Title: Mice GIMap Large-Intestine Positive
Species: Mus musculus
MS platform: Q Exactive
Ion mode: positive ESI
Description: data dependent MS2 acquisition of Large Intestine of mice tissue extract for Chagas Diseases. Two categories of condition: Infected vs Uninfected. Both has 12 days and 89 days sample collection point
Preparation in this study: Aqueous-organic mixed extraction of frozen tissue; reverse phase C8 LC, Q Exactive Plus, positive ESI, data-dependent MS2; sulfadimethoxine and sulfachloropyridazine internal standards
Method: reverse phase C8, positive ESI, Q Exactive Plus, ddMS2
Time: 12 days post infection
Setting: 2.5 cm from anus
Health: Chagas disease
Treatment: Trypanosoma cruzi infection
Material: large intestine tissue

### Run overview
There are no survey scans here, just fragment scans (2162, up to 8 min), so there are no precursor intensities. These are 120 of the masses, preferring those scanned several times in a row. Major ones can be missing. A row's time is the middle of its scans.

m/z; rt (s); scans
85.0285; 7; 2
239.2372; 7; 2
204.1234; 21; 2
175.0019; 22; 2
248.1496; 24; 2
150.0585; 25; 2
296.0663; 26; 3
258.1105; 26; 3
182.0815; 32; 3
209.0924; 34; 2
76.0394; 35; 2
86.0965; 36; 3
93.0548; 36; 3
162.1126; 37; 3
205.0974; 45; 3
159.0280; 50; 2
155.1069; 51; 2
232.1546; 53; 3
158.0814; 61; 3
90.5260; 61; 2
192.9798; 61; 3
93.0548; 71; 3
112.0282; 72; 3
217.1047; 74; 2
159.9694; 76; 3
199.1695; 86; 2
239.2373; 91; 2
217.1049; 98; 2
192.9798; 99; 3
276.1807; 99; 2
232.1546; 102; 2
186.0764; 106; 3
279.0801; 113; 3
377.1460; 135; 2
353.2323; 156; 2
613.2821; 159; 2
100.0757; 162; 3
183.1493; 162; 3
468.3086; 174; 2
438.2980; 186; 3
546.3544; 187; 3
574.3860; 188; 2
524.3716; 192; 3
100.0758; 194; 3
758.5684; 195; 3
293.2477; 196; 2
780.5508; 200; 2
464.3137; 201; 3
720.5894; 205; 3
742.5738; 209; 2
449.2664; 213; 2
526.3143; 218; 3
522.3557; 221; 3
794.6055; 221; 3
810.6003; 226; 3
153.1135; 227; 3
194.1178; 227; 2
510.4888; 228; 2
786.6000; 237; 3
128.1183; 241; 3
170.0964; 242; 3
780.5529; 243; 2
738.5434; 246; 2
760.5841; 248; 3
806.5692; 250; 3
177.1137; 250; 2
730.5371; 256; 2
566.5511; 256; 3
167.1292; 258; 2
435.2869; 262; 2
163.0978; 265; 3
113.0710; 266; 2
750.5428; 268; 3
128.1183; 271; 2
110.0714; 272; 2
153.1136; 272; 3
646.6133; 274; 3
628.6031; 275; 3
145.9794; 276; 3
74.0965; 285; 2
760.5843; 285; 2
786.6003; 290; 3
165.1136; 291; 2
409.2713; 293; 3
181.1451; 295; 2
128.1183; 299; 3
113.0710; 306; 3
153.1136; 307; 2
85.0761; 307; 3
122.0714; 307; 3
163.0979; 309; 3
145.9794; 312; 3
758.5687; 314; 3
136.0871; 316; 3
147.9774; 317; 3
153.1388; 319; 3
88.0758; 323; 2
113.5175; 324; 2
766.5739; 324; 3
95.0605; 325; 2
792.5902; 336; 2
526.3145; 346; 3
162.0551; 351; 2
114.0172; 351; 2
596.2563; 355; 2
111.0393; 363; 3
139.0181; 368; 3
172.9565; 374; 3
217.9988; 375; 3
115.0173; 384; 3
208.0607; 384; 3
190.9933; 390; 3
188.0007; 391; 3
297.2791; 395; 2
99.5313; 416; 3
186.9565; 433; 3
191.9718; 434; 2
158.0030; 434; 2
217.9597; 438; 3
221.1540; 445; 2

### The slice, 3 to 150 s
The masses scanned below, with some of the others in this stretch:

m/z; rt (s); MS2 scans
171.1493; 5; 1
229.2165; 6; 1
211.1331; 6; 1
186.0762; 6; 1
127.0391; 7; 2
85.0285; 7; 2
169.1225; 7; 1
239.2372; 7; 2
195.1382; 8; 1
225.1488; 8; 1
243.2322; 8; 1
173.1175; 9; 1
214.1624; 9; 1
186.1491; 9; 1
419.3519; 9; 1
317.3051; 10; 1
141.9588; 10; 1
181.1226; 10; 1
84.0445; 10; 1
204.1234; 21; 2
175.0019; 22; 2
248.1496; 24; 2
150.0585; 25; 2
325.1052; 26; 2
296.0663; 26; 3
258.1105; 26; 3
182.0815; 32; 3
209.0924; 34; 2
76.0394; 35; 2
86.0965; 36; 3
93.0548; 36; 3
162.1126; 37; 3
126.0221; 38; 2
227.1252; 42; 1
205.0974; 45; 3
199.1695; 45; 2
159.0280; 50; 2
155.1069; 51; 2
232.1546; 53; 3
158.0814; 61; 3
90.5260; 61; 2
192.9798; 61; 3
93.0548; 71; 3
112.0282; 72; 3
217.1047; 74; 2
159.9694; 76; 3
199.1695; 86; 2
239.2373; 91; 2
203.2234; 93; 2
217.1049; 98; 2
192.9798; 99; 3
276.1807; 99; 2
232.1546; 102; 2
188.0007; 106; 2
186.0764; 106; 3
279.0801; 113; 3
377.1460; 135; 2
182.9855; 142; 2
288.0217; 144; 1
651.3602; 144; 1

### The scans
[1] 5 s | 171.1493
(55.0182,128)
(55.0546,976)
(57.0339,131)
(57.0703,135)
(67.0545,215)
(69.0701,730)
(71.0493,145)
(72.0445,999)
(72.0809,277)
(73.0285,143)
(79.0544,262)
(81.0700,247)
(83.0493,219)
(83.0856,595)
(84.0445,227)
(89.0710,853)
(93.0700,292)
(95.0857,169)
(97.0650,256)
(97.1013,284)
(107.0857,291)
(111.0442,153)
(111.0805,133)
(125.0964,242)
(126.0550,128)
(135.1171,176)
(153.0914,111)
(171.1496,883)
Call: Ion C9H19N2O+, likely [M+H]+ of C9H18N2O; structure open.
Peak assignments:
171.1496: C9H19N2O+ precursor
125.0964: C8H13O+ (loss of CH6N2)
111.0805: C7H11O+ (loss of C2H8N2)
107.0857: C8H11+
97.1013: C7H13+ (loss of C2H6N2O)
97.0650: C6H9O+ (loss of C3H10N2)
95.0857: C7H11+ (loss of C2H8N2O)
93.0700: C7H9+
89.0710: C3H9N2O+ (loss of C6H10)
84.0445: C4H6NO+ (loss of C5H13N)
83.0856: C6H11+ (loss of C3H8N2O)
83.0493: C5H7O+ (loss of C4H12N2)
81.0700: C6H9+ (loss of C3H10N2O)
79.0544: C6H7+
72.0809: C4H10N+ (loss of C5H9NO)
72.0445: C3H6NO+ (loss of C6H13N)
71.0493: C4H7O+
69.0701: C5H9+
67.0545: C5H7+
57.0703: C4H9+
57.0339: C3H5O+
55.0546: C4H7+
55.0182: C3H3O+
Ranked candidates for C9H18N2O [M+H]+:
3-Cyclohexyl-1,1-dimethylurea, CN(C)C(=O)NC1CCCCC1, p=0.24
something else, p=0.76

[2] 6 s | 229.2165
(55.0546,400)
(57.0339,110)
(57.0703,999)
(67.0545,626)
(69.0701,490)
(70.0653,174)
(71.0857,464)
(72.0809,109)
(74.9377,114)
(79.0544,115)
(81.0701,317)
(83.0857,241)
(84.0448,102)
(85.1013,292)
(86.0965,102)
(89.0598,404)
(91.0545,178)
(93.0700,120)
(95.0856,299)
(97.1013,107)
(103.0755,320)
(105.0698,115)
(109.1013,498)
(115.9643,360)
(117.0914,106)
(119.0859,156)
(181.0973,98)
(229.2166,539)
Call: Fragments with one fitting formula: 117.0914 C6H13O2+, 103.0755 C5H11O2+, 97.1013 C7H13+, 89.0598 C4H9O2+, 85.1013 C6H13+, 83.0857 C6H11+, 71.0857 C5H11+, 69.0701 C5H9+, 57.0703 C4H9+, 57.0339 C3H5O+, 55.0546 C4H7+. No confident formula. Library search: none.

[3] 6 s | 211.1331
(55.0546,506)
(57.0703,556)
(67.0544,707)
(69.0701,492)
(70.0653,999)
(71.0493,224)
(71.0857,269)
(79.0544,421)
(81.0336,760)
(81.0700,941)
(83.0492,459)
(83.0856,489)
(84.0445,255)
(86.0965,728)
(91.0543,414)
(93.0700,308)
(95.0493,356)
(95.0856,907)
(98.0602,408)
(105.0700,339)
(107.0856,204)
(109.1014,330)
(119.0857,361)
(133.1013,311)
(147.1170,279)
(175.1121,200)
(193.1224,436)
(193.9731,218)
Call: Precursor loses H2O to 193.1224, 2 H2O to 175.1121, CH2O2 + H2O to 147.1170. Fragments with one fitting formula: 147.1170 C11H15+, 133.1013 C10H13+, 119.0857 C9H11+, 109.1014 C8H13+, 107.0856 C8H11+, 105.0700 C8H9+, 95.0856 C7H11+, 95.0493 C6H7O+, 93.0700 C7H9+, 91.0543 C7H7+, 86.0965 C5H12N+, 83.0856 C6H11+, 83.0492 C5H7O+, 81.0700 C6H9+, 81.0336 C5H5O+, 79.0544 C6H7+, 71.0857 C5H11+, 71.0493 C4H7O+, 69.0701 C5H9+, 67.0544 C5H7+, 57.0703 C4H9+, 55.0546 C4H7+. No confident formula. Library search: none.

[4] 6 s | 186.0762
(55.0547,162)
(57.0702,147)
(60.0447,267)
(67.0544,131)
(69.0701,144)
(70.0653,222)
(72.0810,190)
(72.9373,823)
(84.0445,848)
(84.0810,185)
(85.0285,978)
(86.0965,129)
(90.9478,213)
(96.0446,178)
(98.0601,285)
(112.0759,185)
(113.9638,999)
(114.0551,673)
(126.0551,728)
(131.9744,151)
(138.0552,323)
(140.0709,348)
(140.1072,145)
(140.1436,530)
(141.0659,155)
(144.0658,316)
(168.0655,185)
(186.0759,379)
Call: The ion is C8H12NO4+.
Peak assignments:
186.0759: C8H12NO4+ precursor
168.0655: C8H10NO3+ (loss of H2O)
144.0658: C6H10NO3+ (loss of C2H2O)
140.0709: C7H10NO2+ (loss of CH2O2)
138.0552: C7H8NO2+ (loss of CH4O2)
126.0551: C6H8NO2+ (loss of C2H4O2)
114.0551: C5H8NO2+ (loss of C3H4O2)
112.0759: C6H10NO+ (loss of C2H2O3)
98.0601: C5H8NO+ (loss of C3H4O3)
96.0446: C5H6NO+ (loss of C3H6O3)
86.0965: C5H12N+ (loss of C3O4)
85.0285: C4H5O2+
84.0810: C5H10N+
84.0445: C4H6NO+
72.0810: C4H10N+
70.0653: C4H8N+
69.0701: C5H9+
67.0544: C5H7+
60.0447: C2H6NO+
57.0702: C4H9+
55.0547: C4H7+

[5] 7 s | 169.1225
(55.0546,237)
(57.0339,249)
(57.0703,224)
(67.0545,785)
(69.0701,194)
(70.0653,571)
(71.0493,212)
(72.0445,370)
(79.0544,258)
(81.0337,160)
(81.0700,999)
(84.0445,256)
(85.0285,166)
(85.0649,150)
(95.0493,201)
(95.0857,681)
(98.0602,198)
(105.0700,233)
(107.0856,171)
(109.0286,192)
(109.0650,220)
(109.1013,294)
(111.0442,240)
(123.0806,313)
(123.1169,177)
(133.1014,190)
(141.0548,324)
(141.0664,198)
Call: Precursor loses 2 H2O to 133.1014, CH2O2 to 123.1169, C2H6O to 123.0806, C2H4O2 to 109.1013. Fragments with one fitting formula: 123.1169 C9H15+, 123.0806 C8H11O+, 111.0442 C6H7O2+, 109.1013 C8H13+, 109.0650 C7H9O+, 107.0856 C8H11+, 98.0602 C5H8NO+, 95.0857 C7H11+, 95.0493 C6H7O+, 85.0649 C5H9O+, 85.0285 C4H5O2+, 81.0700 C6H9+, 81.0337 C5H5O+, 79.0544 C6H7+, 71.0493 C4H7O+, 69.0701 C5H9+, 67.0545 C5H7+, 57.0703 C4H9+, 57.0339 C3H5O+, 55.0546 C4H7+. No confident formula. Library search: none.

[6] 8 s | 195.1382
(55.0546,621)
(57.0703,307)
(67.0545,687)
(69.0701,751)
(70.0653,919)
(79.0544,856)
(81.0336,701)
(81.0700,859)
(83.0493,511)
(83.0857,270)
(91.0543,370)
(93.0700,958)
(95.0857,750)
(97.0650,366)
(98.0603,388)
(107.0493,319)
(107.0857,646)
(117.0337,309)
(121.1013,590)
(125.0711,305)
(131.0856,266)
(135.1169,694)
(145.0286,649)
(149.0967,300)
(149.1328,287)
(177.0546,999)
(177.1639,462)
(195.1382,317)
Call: Precursor loses CH2O2 to 149.1328, C2H6O to 149.0967, C2H4O2 to 135.1169. Fragments with one fitting formula: 149.1328 C11H17+, 149.0967 C10H13O+, 135.1169 C10H15+, 125.0711 C6H9N2O+, 121.1013 C9H13+, 107.0857 C8H11+, 107.0493 C7H7O+, 97.0650 C6H9O+, 95.0857 C7H11+, 93.0700 C7H9+, 91.0543 C7H7+, 83.0857 C6H11+, 83.0493 C5H7O+, 81.0700 C6H9+, 81.0336 C5H5O+, 79.0544 C6H7+, 69.0701 C5H9+, 67.0545 C5H7+, 57.0703 C4H9+, 55.0546 C4H7+. No confident formula. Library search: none.

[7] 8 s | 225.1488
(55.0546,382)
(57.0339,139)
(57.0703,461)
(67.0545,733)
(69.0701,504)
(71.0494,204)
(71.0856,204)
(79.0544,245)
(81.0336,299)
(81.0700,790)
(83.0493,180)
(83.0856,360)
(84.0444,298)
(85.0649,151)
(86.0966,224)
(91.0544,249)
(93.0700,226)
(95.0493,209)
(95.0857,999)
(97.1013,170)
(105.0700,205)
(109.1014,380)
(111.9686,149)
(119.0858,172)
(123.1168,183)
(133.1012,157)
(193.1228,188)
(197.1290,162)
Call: Precursor loses CH4O to 193.1228. Fragments with one fitting formula: 133.1012 C10H13+, 123.1168 C9H15+, 119.0858 C9H11+, 109.1014 C8H13+, 105.0700 C8H9+, 97.1013 C7H13+, 95.0857 C7H11+, 95.0493 C6H7O+, 93.0700 C7H9+, 91.0544 C7H7+, 86.0966 C5H12N+, 85.0649 C5H9O+, 83.0856 C6H11+, 83.0493 C5H7O+, 81.0700 C6H9+, 81.0336 C5H5O+, 79.0544 C6H7+, 71.0856 C5H11+, 71.0494 C4H7O+, 69.0701 C5H9+, 67.0545 C5H7+, 57.0703 C4H9+, 57.0339 C3H5O+, 55.0546 C4H7+. No confident formula. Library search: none.

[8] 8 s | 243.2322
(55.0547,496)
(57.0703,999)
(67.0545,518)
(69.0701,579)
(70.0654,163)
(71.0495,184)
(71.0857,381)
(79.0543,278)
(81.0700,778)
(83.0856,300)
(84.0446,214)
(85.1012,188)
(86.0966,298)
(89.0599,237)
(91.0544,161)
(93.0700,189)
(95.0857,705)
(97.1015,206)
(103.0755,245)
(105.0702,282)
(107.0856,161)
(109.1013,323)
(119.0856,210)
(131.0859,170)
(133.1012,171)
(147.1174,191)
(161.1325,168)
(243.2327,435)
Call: Fragments with one fitting formula: 103.0755 C5H11O2+, 97.1015 C7H13+, 89.0599 C4H9O2+, 85.1012 C6H13+, 83.0856 C6H11+, 71.0857 C5H11+, 71.0495 C4H7O+, 69.0701 C5H9+, 57.0703 C4H9+, 55.0547 C4H7+. No confident formula. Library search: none.

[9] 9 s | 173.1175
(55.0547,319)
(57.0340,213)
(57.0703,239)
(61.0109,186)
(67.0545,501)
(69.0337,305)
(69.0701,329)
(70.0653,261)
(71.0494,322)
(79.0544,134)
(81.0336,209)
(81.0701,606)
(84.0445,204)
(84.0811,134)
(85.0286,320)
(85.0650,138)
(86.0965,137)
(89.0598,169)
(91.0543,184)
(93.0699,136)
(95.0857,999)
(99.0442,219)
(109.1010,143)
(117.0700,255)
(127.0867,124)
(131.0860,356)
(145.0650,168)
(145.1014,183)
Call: Precursor loses CH2O2 + H2O to 109.1010. Fragments with one fitting formula: 127.0867 C6H11N2O+, 109.1010 C8H13+, 99.0442 C5H7O2+, 95.0857 C7H11+, 89.0598 C4H9O2+, 85.0650 C5H9O+, 85.0286 C4H5O2+, 81.0701 C6H9+, 71.0494 C4H7O+, 69.0701 C5H9+, 69.0337 C4H5O+, 67.0545 C5H7+, 57.0703 C4H9+, 57.0340 C3H5O+, 55.0547 C4H7+. No confident formula. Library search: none.

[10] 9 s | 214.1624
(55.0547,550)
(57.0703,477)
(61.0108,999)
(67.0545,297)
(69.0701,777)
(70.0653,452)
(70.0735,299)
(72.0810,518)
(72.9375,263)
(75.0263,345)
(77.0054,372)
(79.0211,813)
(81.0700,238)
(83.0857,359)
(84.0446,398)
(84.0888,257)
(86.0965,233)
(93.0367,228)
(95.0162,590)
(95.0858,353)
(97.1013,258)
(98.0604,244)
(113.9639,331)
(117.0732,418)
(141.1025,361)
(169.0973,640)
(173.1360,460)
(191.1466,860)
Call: Best ion formula, uncertain: C12H24NS+. This spectrum alone may not be enough to confirm it.

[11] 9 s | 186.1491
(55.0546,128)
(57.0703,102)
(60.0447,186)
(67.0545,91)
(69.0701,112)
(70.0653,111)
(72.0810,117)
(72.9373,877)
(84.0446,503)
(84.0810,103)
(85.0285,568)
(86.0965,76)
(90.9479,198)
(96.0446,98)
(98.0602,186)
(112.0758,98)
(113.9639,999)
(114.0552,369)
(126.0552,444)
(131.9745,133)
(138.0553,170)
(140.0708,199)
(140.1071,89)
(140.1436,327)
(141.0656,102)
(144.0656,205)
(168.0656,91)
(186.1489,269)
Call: Best ion formula, uncertain: C10H20NO2+.

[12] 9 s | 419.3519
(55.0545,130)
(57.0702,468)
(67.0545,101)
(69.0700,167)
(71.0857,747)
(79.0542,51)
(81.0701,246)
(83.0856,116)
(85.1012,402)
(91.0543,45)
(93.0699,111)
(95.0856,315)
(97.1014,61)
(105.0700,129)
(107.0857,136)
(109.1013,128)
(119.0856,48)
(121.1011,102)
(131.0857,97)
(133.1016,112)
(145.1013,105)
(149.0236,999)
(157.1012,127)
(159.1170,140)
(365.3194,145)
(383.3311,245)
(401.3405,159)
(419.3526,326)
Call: Ion C27H47O3+, likely [M+H]+ of C27H46O3; structure open.
Peak assignments:
419.3526: C27H47O3+ precursor
401.3405: C27H45O2+ (loss of H2O)
383.3311: C27H43O+ (loss of 2 H2O)
365.3194: C27H41+ (loss of 3 H2O)
159.1170: C12H15+
157.1012: C12H13+
145.1013: C11H13+
133.1016: C10H13+
131.0857: C10H11+
121.1011: C9H13+
119.0856: C9H11+
109.1013: C8H13+
107.0857: C8H11+
105.0700: C8H9+
97.1014: C7H13+
95.0856: C7H11+
93.0699: C7H9+
91.0543: C7H7+
85.1012: C6H13+
83.0856: C6H11+
81.0701: C6H9+
79.0542: C6H7+
71.0857: C5H11+
69.0700: C5H9+
67.0545: C5H7+
57.0702: C4H9+
55.0545: C4H7+
Ranked candidates for C27H46O3 [M+H]+:
7alpha,25-dihydroxycholesterol, CC(CCCC(C)(C)O)C1CCC2C3C(O)C=C4CC(O)CCC4(C)C3CCC12C, p=0.25
CC(C)CCCC(C)C1CCC2C3CC(=O)C4CC(O)C(O)CC4(C)C3CCC12C, p=0.08
CC(C)CCCC(C)C1CCC2C3CC4OC45C(O)C(O)CCC5(C)C3CCC12C, p=0.07
CC(C)CCCC(C)C1CCC2C3C(O)C=C4CC(O)C(O)CC4(C)C3CCC12C, p=0.06
CC(C)CCCC(C)C1CCC2C3CC(=O)C4C(O)C(O)CCC4(C)C3CCC12C, p=0.05
something else, p=0.49

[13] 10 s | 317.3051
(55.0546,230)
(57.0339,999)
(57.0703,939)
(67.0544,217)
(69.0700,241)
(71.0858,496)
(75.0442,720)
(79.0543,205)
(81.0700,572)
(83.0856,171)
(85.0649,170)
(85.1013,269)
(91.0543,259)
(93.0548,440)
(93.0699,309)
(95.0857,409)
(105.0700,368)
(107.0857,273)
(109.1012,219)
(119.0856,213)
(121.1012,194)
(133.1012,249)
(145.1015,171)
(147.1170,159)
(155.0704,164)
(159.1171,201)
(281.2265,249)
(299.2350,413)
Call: Best ion formula, uncertain: C19H41O3+. This spectrum alone may not be enough to confirm it.
Peak assignments:
121.1012: C9H13+
109.1012: C8H13+
107.0857: C8H11+
95.0857: C7H11+
93.0699: C7H9+
93.0548: C3H9O3+
85.1013: C6H13+
85.0649: C5H9O+
83.0856: C6H11+
81.0700: C6H9+
79.0543: C6H7+
75.0442: C3H7O2+
71.0858: C5H11+
69.0700: C5H9+
67.0544: C5H7+
57.0703: C4H9+
57.0339: C3H5O+
55.0546: C4H7+

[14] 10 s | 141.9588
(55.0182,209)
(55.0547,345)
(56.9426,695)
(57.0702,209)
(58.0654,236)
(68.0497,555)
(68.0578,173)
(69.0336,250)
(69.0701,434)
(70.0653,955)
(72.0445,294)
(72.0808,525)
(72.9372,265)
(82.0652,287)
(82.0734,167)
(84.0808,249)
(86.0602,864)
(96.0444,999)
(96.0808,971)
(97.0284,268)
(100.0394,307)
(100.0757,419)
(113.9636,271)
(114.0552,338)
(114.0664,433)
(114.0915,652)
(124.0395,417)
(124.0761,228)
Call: Reads as iron adduct ion (FeC3H4NO2+). This scan alone may not settle the call.

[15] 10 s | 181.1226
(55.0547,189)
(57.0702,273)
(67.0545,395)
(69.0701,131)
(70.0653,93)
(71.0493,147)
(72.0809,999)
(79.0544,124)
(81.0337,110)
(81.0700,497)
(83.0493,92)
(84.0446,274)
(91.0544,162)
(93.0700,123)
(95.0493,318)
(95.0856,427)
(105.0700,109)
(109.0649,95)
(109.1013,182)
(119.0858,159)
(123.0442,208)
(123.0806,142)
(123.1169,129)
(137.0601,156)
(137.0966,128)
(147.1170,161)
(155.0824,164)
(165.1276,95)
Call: Best ion formula, uncertain: C11H17O2+.
Peak assignments:
137.0966: C9H13O+ (loss of C2H4O)
137.0601: C8H9O2+ (loss of C3H8)
123.1169: C9H15+ (loss of C2H2O2)
123.0806: C8H11O+ (loss of C3H6O)
123.0442: C7H7O2+ (loss of C4H10)
119.0858: C9H11+ (loss of C2H6O2)
109.1013: C8H13+ (loss of C3H4O2)
109.0649: C7H9O+ (loss of C4H8O)
105.0700: C8H9+ (loss of C3H8O2)
95.0856: C7H11+ (loss of C4H6O2)
95.0493: C6H7O+ (loss of C5H10O)
93.0700: C7H9+ (loss of C4H8O2)
91.0544: C7H7+ (loss of C4H10O2)
83.0493: C5H7O+ (loss of C6H10O)
81.0700: C6H9+
81.0337: C5H5O+
79.0544: C6H7+
71.0493: C4H7O+
69.0701: C5H9+
67.0545: C5H7+
57.0702: C4H9+
55.0547: C4H7+

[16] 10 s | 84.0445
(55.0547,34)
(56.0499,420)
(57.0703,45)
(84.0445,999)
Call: Ion C4H6NO+, likely [M+H]+ of C4H5NO; structure open.
Peak assignments:
84.0445: C4H6NO+ precursor
56.0499: C3H6N+ (loss of CO)

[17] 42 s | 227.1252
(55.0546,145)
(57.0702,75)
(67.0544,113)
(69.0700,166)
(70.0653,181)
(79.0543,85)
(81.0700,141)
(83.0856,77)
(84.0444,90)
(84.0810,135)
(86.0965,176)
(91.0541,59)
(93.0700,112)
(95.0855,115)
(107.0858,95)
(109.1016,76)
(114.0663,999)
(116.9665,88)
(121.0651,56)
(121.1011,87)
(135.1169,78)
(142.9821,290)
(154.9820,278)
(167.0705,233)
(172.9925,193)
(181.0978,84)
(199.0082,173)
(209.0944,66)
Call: Best ion formula, uncertain: C8H15N6O2+. Another ion of the same compound would help confirm this.
Peak assignments:
114.0663: C4H8N3O+
86.0965: C5H12N+
84.0810: C5H10N+
84.0444: C4H6NO+
70.0653: C4H8N+
57.0702: C4H9+
55.0546: C4H7+

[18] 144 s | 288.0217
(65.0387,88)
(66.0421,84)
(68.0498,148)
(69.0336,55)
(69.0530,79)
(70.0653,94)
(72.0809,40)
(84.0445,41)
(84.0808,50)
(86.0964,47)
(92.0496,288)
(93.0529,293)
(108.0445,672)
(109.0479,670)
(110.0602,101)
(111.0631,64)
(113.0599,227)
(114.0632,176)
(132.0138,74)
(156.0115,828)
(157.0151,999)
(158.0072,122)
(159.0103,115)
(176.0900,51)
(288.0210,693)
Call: Fragments with one fitting formula: 108.0445 C6H6NO+, 84.0808 C5H10N+, 70.0653 C4H8N+, 69.0336 C4H5O+, 68.0498 C4H6N+, 65.0387 C5H5+. No confident formula. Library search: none.

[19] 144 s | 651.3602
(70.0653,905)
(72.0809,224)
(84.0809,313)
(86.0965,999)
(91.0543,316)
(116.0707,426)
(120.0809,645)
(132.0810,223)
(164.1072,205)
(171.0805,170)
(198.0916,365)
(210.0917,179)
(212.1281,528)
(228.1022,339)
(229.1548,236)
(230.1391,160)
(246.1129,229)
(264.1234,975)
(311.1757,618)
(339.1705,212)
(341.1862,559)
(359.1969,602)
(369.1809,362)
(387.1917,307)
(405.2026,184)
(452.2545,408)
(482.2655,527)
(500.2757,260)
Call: Best ion formula, uncertain: C32H51N4O10+.
Peak assignments:
500.2757: C27H38N3O6+
482.2655: C29H38O6+•
405.2026: C21H29N2O6+
387.1917: C21H27N2O5+
369.1809: C21H25N2O4+
359.1969: C20H27N2O4+
341.1862: C20H25N2O3+
339.1705: C20H23N2O3+
311.1757: C19H23N2O2+
264.1234: C14H18NO4+
246.1129: C14H16NO3+
230.1391: C11H20NO4+
229.1548: C11H21N2O3+
228.1022: C14H14NO2+
212.1281: C11H18NO3+
210.0917: C14H12NO+
198.0916: C13H12NO+
171.0805: C12H11O+
164.1072: C10H14NO+
132.0810: C9H10N+
120.0809: C8H10N+
116.0707: C5H10NO2+
91.0543: C7H7+
86.0965: C5H12N+
84.0809: C5H10N+
72.0809: C4H10N+
70.0653: C4H8N+

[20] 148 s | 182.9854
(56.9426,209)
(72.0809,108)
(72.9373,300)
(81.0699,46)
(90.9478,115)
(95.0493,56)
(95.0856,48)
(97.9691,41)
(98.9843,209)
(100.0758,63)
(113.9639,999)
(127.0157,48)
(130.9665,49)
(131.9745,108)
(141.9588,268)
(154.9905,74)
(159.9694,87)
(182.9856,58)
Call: Likely inorganic or metal-containing ion.

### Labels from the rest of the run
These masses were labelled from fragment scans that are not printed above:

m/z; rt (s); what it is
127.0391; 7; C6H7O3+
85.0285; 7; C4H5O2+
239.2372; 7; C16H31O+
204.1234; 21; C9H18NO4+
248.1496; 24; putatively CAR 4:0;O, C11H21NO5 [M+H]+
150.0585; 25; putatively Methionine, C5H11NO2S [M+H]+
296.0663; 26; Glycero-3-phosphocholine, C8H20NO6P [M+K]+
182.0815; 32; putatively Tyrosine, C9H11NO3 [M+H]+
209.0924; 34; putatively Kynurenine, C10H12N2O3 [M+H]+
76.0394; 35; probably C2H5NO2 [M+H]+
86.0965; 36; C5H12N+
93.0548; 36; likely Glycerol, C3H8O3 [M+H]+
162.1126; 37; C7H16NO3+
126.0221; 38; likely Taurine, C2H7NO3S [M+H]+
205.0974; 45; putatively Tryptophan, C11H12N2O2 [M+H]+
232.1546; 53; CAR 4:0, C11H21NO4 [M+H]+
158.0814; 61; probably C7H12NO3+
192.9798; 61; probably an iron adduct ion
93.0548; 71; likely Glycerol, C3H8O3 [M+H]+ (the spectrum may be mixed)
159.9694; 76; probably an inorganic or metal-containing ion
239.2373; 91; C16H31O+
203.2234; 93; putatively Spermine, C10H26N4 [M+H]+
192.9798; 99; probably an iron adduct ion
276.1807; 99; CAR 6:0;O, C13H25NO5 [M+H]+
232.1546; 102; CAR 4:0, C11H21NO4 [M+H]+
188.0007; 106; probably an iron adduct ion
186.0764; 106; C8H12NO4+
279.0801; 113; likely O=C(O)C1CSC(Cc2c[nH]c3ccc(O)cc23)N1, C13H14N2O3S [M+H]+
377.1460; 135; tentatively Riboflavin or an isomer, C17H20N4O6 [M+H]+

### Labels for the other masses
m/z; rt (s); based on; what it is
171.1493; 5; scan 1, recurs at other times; probably C9H18N2O [M+H]+ (perhaps background, or a peak's tail)
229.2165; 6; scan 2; no label
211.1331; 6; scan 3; no label
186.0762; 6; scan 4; C8H12NO4+
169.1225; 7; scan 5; no label
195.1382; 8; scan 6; no label
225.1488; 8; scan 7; no label
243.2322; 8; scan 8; no label
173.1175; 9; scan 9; no label
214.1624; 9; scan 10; tentatively C12H24NS+
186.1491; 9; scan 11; tentatively C10H20NO2+
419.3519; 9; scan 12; probably C27H46O3 [M+H]+
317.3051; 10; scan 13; tentatively C19H41O3+
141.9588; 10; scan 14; probably an iron adduct ion
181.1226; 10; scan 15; tentatively C11H17O2+
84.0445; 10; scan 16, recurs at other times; probably C4H5NO [M+H]+ (perhaps background, or a peak's tail)
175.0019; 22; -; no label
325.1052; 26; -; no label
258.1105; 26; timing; probably [M+H]+ of the molecule that gives 296.0663 (Glycero-3-phosphocholine)
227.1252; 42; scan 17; tentatively C8H15N6O2+
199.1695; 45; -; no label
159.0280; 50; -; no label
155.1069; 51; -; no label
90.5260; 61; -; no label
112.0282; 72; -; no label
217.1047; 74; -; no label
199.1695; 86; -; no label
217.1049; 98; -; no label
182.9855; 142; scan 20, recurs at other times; probably an inorganic or metal-containing ion (perhaps background, or a peak's tail)
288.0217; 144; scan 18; no label
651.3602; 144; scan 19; tentatively C32H51N4O10+

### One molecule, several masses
- At 26 s, 2 masses probably come from one molecule, Glycero-3-phosphocholine (C8H20NO6P): 296.0663 [M+K]+ and 258.1105 [M+H]+.